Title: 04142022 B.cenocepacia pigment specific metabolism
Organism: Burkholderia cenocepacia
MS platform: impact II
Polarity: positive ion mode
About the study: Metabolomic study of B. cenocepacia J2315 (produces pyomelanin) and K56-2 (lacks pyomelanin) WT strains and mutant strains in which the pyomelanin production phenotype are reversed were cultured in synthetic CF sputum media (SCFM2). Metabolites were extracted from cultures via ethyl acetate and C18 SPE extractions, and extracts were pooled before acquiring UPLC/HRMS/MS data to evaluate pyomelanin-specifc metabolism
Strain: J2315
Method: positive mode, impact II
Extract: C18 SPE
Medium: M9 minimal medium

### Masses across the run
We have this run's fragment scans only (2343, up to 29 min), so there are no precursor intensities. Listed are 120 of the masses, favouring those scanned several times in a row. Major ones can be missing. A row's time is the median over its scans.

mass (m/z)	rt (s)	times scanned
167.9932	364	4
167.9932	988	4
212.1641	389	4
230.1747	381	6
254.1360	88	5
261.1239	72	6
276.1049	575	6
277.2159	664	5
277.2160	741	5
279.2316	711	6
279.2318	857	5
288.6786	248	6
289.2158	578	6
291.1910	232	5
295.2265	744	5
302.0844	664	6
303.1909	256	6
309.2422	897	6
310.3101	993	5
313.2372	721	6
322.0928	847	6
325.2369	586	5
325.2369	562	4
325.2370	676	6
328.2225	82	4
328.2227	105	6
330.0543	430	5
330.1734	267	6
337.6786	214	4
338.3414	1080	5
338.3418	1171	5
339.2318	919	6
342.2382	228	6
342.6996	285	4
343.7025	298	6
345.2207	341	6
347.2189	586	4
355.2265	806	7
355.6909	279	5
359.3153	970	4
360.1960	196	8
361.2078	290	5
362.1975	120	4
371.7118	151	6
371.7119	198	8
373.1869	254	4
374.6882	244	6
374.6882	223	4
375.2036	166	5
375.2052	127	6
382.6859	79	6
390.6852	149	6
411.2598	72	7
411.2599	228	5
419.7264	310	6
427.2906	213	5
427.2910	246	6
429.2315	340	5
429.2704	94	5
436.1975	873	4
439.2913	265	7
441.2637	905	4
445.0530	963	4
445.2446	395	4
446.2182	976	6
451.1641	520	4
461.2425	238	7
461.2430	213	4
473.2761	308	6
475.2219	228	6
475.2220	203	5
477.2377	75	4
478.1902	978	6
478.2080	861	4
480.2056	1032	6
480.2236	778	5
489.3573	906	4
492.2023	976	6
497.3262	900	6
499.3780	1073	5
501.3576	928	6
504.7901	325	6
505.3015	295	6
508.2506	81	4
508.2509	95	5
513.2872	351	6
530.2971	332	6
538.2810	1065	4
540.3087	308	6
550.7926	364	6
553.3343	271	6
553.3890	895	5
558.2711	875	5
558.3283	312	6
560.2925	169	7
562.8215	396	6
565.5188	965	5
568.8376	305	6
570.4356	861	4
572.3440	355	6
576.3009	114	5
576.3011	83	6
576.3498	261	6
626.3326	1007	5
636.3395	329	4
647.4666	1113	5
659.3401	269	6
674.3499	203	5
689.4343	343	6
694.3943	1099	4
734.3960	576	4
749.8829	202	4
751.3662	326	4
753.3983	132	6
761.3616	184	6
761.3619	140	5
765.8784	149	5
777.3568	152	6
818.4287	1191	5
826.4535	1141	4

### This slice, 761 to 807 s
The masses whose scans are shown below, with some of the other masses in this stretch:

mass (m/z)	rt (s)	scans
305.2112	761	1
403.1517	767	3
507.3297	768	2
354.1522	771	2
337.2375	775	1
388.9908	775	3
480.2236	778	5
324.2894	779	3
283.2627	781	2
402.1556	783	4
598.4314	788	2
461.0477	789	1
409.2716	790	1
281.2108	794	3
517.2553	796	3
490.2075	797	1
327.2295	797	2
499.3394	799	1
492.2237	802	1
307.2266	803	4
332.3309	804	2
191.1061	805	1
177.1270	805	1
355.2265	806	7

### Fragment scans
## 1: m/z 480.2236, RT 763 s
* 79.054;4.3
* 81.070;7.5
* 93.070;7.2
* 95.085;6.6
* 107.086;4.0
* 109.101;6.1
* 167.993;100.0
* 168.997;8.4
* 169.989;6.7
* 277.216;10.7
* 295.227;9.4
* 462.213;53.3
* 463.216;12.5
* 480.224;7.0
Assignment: Losses from the precursor: H2O to 462.213. Fragments: 462.213 C25H36NO3S2+, 295.227 C18H31O3+, 277.216 C18H29O2+, 167.993 C7H6NS2+, 93.070 C7H9+, 81.070 C6H9+. Ion C25H38NO4S2+, likely [M+H]+ of C25H37NO4S2; structure open. Estimated probability 0.77. Class: Benzothiazoles.

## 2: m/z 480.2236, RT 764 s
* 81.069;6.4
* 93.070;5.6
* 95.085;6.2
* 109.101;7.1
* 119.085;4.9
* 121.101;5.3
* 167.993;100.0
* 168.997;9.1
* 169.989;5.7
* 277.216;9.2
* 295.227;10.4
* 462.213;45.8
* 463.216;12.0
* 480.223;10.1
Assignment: Losses from the precursor: H2O to 462.213. Fragment formulas: 462.213 C25H36NO3S2+, 295.227 C18H31O3+, 167.993 C7H6NS2+. Ion C25H38NO4S2+, likely [M+H]+ of C25H37NO4S2; structure open. Estimated probability 0.76. Class: Benzothiazoles.

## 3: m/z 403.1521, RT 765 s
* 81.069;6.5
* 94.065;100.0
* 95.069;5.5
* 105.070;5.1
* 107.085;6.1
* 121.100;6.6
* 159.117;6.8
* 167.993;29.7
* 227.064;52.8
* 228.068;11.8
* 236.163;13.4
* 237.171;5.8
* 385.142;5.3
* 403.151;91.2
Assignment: By mass alone: 159.117 C12H15+, 107.085 C8H11+, 105.070 C8H9+, 94.065 C6H8N+, 81.069 C6H9+. Formula: undetermined. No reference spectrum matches.

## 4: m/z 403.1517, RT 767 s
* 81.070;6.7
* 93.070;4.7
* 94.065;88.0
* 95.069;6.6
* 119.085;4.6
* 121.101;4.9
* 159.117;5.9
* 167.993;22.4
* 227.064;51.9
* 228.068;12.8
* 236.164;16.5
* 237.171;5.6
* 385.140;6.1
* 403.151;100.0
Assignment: By mass alone: 159.117 C12H15+, 121.101 C9H13+, 94.065 C6H8N+, 93.070 C7H9+, 81.070 C6H9+. Formula: undetermined. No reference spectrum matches.

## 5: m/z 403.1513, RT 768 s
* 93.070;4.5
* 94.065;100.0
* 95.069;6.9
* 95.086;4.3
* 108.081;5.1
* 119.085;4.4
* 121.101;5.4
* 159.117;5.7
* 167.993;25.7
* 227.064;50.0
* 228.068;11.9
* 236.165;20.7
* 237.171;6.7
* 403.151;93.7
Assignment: By mass alone: 159.117 C12H15+, 121.101 C9H13+, 108.081 C7H10N+, 94.065 C6H8N+. Formula: undetermined. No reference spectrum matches.

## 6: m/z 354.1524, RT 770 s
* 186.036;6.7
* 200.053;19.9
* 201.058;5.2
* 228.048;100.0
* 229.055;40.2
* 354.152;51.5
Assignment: Formula candidates: C21H24NO2S+ 0.13. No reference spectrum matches.

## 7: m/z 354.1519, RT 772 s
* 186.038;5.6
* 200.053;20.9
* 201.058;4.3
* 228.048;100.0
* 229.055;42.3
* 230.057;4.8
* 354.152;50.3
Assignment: Formula candidates: C21H24NO2S+ 0.52; C15H25NNaO7+ 0.18. The first would be C21H23NO2S as [M+H]+. Assuming C21H24NO2S+: assigned ions: 228.048 C13H10NOS+, 200.053 C12H10NS+. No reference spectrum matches.

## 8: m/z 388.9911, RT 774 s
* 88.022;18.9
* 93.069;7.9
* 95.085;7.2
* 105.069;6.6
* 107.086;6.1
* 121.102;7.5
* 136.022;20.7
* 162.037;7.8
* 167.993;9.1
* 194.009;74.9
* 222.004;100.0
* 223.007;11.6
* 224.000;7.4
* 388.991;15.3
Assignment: By mass alone: 107.086 C8H11+, 105.069 C8H9+, 95.085 C7H11+, 93.069 C7H9+. Formula: undetermined. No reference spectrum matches.

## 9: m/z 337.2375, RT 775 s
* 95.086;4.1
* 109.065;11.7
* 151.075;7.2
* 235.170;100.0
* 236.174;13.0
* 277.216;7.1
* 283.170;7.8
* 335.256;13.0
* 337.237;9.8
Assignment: Fragments: 277.216 C18H29O2+, 151.075 C9H11O2+, 109.065 C7H9O+, 95.086 C7H11+. Ion formula probably C20H33O4+.

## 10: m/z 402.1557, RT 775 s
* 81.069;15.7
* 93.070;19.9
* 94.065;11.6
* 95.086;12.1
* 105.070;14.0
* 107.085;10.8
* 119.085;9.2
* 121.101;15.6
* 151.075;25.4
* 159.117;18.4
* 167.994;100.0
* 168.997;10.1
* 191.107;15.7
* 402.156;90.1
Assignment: By mass alone: 159.117 C12H15+, 151.075 C9H11O2+, 121.101 C9H13+, 93.070 C7H9+, 81.069 C6H9+. Formula: undetermined. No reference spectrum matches.

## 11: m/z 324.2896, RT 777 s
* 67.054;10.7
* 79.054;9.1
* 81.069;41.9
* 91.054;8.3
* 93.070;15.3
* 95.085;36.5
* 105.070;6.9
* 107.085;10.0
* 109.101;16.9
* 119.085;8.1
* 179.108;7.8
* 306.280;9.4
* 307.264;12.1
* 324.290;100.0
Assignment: Losses from the precursor: H2O to 306.280. Assigned ions: 109.101 C8H13+, 95.085 C7H11+, 81.069 C6H9+. Ion C20H38NO2+, likely [M+H]+ of C20H37NO2; structure open. Estimated probability 0.96.

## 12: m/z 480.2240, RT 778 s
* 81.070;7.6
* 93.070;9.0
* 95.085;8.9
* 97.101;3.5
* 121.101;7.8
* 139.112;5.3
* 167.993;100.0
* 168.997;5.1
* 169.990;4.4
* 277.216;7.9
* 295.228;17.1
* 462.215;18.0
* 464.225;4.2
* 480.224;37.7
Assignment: Ion C25H38NO4S2+, likely [M+H]+ of C25H37NO4S2; structure open. Estimated probability 0.78. Class: Benzothiazoles.

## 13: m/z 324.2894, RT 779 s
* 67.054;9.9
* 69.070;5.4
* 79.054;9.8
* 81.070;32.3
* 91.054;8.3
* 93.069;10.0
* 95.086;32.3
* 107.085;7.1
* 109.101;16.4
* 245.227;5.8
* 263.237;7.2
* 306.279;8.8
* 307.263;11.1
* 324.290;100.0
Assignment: Losses from the precursor: NH3 to 307.263, H2O to 306.279. Peaks explained: 95.086 C7H11+, 81.070 C6H9+. Ion C20H38NO2+, likely [M+H]+ of C20H37NO2; structure open. Estimated probability 0.98.

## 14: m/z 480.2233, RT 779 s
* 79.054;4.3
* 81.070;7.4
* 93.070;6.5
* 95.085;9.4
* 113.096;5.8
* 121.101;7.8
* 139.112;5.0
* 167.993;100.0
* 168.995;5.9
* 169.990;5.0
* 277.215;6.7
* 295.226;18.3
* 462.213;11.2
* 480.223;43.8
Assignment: Losses from the precursor: H2O to 462.213. Peaks explained: 462.213 C25H36NO3S2+, 295.226 C18H31O3+, 167.993 C7H6NS2+, 95.085 C7H11+. Ion C25H38NO4S2+, likely [M+H]+ of C25H37NO4S2; structure open. Estimated probability 0.78. Class: Benzothiazoles.

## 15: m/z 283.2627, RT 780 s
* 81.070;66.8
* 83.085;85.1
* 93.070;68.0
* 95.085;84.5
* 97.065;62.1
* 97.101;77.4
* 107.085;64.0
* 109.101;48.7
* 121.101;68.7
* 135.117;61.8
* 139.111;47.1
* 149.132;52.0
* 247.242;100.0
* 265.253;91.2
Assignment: Fragment formulas: 265.253 C18H33O+, 247.242 C18H31+, 121.101 C9H13+, 97.101 C7H13+, 95.085 C7H11+, 83.085 C6H11+. Composition C18H35O2+; not identified further. Estimated probability 1.00.

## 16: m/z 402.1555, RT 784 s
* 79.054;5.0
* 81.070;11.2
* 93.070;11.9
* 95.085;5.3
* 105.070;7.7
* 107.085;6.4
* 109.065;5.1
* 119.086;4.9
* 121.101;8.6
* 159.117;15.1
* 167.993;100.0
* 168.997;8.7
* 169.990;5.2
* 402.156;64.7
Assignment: By mass alone: 159.117 C12H15+, 121.101 C9H13+, 105.070 C8H9+, 93.070 C7H9+, 81.070 C6H9+. Formula: undetermined. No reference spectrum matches.

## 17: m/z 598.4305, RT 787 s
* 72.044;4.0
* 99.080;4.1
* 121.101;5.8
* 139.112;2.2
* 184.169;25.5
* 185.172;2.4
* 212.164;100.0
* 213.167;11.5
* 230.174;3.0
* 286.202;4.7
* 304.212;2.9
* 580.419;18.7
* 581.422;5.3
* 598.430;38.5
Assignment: Assigned ions: 580.419 C33H58NO7+, 212.164 C12H22NO2+, 184.169 C11H22NO+, 121.101 C9H13+. Formula C33H59NO8 ([M+H]+), rings plus double bonds: 5. No structure assigned.

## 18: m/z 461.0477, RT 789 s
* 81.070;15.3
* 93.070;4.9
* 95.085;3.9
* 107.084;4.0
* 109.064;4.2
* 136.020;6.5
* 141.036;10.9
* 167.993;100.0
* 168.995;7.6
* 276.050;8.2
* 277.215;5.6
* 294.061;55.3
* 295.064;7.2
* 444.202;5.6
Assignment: By mass alone: 81.070 C6H9+. Formula: undetermined. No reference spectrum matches.

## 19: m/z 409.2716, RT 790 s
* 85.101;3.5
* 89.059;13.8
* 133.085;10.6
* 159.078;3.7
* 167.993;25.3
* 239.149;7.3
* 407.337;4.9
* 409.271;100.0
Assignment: By mass alone: 133.085 C6H13O3+, 89.059 C4H9O2+, 85.101 C6H13+. Often a marker: 133.085 (polyethylene glycol unit), 89.059 (polyethylene glycol unit); isomers are possible. Formula: undetermined. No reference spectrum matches.

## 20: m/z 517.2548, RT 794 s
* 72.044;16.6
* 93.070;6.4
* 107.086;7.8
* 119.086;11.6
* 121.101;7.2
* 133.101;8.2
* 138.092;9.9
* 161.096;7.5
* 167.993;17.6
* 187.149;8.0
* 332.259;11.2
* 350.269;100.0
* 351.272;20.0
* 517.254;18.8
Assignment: By mass alone: 138.092 C8H12NO+, 133.101 C10H13+, 119.086 C9H11+, 107.086 C8H11+, 72.044 C3H6NO+. Formula: undetermined. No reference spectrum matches.

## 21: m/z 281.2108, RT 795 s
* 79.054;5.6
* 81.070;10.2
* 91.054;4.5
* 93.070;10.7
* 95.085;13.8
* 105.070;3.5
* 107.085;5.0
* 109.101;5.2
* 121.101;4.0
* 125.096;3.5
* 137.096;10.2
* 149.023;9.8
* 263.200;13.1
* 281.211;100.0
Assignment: Fragment formulas: 263.200 C17H27O2+, 95.085 C7H11+, 93.070 C7H9+. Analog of FA 18:4;O; mass difference -12.0000, -C. (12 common, 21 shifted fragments) Likely C17H28O3, observed as [M+H]+. Treat the relationship as a lead only.

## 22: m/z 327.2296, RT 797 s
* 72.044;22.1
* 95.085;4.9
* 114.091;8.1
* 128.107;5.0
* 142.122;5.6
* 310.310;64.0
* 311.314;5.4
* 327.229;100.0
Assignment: By mass alone: 142.122 C8H16NO+, 128.107 C7H14NO+, 114.091 C6H12NO+, 95.085 C7H11+, 72.044 C3H6NO+. Formula: undetermined. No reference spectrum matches.

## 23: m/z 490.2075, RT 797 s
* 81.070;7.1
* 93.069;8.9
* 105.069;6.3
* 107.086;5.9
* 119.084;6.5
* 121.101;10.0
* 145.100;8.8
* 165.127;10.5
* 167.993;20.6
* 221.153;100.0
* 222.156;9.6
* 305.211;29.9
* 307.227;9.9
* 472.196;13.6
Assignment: Losses from the precursor: H2O to 472.196. By mass alone: 165.127 C11H17O+, 145.100 C11H13+, 121.101 C9H13+, 93.069 C7H9+, 81.070 C6H9+. Formula: undetermined. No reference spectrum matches.

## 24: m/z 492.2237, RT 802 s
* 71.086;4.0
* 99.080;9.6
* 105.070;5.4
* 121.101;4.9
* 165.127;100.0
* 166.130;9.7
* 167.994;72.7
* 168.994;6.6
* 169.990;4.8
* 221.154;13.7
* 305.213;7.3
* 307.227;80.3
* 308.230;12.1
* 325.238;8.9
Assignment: By mass alone: 165.127 C11H17O+, 105.070 C8H9+, 99.080 C6H11O+. Formula: undetermined. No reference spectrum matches.

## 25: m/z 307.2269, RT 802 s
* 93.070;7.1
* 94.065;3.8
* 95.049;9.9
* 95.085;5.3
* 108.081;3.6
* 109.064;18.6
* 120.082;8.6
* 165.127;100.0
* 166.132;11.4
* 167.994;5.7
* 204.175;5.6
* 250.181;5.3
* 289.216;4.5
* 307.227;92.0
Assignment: Peaks explained: 165.127 C11H17O+, 109.064 C7H9O+, 95.049 C6H7O+, 93.070 C7H9+. Composition C19H31O3+; not identified further. Estimated probability 0.99.
Possible structures for C19H30O3 [M+H]+ (probability): 9-(3-methyl-5-pentylfuran-2-yl)non-8-enoic acid, CCCCCc1cc(C)c(C=CCCCCCCC(=O)O)o1, p=26% | not listed, p=74%

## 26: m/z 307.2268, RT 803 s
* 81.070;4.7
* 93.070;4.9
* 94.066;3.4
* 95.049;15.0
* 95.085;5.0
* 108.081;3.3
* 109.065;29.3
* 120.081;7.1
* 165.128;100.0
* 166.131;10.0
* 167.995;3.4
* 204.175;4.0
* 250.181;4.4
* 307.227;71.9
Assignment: Fragment formulas: 165.128 C11H17O+, 109.065 C7H9O+, 95.049 C6H7O+. Composition C19H31O3+; not identified further. Estimated probability 0.99.
Possible structures for C19H30O3 [M+H]+ (probability): 9-(3-methyl-5-pentylfuran-2-yl)non-8-enoic acid, CCCCCc1cc(C)c(C=CCCCCCCC(=O)O)o1, p=26% | not listed, p=74%

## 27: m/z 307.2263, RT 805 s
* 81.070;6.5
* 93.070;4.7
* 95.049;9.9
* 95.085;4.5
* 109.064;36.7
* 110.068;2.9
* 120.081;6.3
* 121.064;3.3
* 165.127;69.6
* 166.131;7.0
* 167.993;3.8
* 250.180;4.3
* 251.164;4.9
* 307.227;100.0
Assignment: Fragments: 165.127 C11H17O+, 109.064 C7H9O+, 95.049 C6H7O+. Composition C19H31O3+; not identified further. Estimated probability 0.99.

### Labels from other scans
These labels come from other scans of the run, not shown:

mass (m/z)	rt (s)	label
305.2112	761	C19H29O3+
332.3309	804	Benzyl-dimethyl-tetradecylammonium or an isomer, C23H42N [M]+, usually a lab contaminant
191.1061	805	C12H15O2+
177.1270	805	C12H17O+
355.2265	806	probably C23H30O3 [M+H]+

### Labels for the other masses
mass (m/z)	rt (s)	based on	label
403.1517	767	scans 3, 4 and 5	unknown
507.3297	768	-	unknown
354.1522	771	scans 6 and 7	unknown
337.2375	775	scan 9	tentatively C20H33O4+
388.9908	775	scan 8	unknown
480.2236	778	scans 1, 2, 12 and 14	probably C25H37NO4S2 [M+H]+
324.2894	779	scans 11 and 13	probably C20H37NO2 [M+H]+
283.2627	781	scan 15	C18H35O2+
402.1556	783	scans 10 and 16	unknown
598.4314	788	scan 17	probably C33H59NO8 [M+H]+
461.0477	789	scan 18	unknown
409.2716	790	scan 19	unknown
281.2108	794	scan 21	probably C17H28O3 [M+H]+
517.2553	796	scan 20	unknown
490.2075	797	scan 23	unknown
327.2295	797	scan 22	unknown
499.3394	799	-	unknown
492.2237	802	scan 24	unknown
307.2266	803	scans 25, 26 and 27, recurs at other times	C19H31O3+ (perhaps background, or a peak's tail)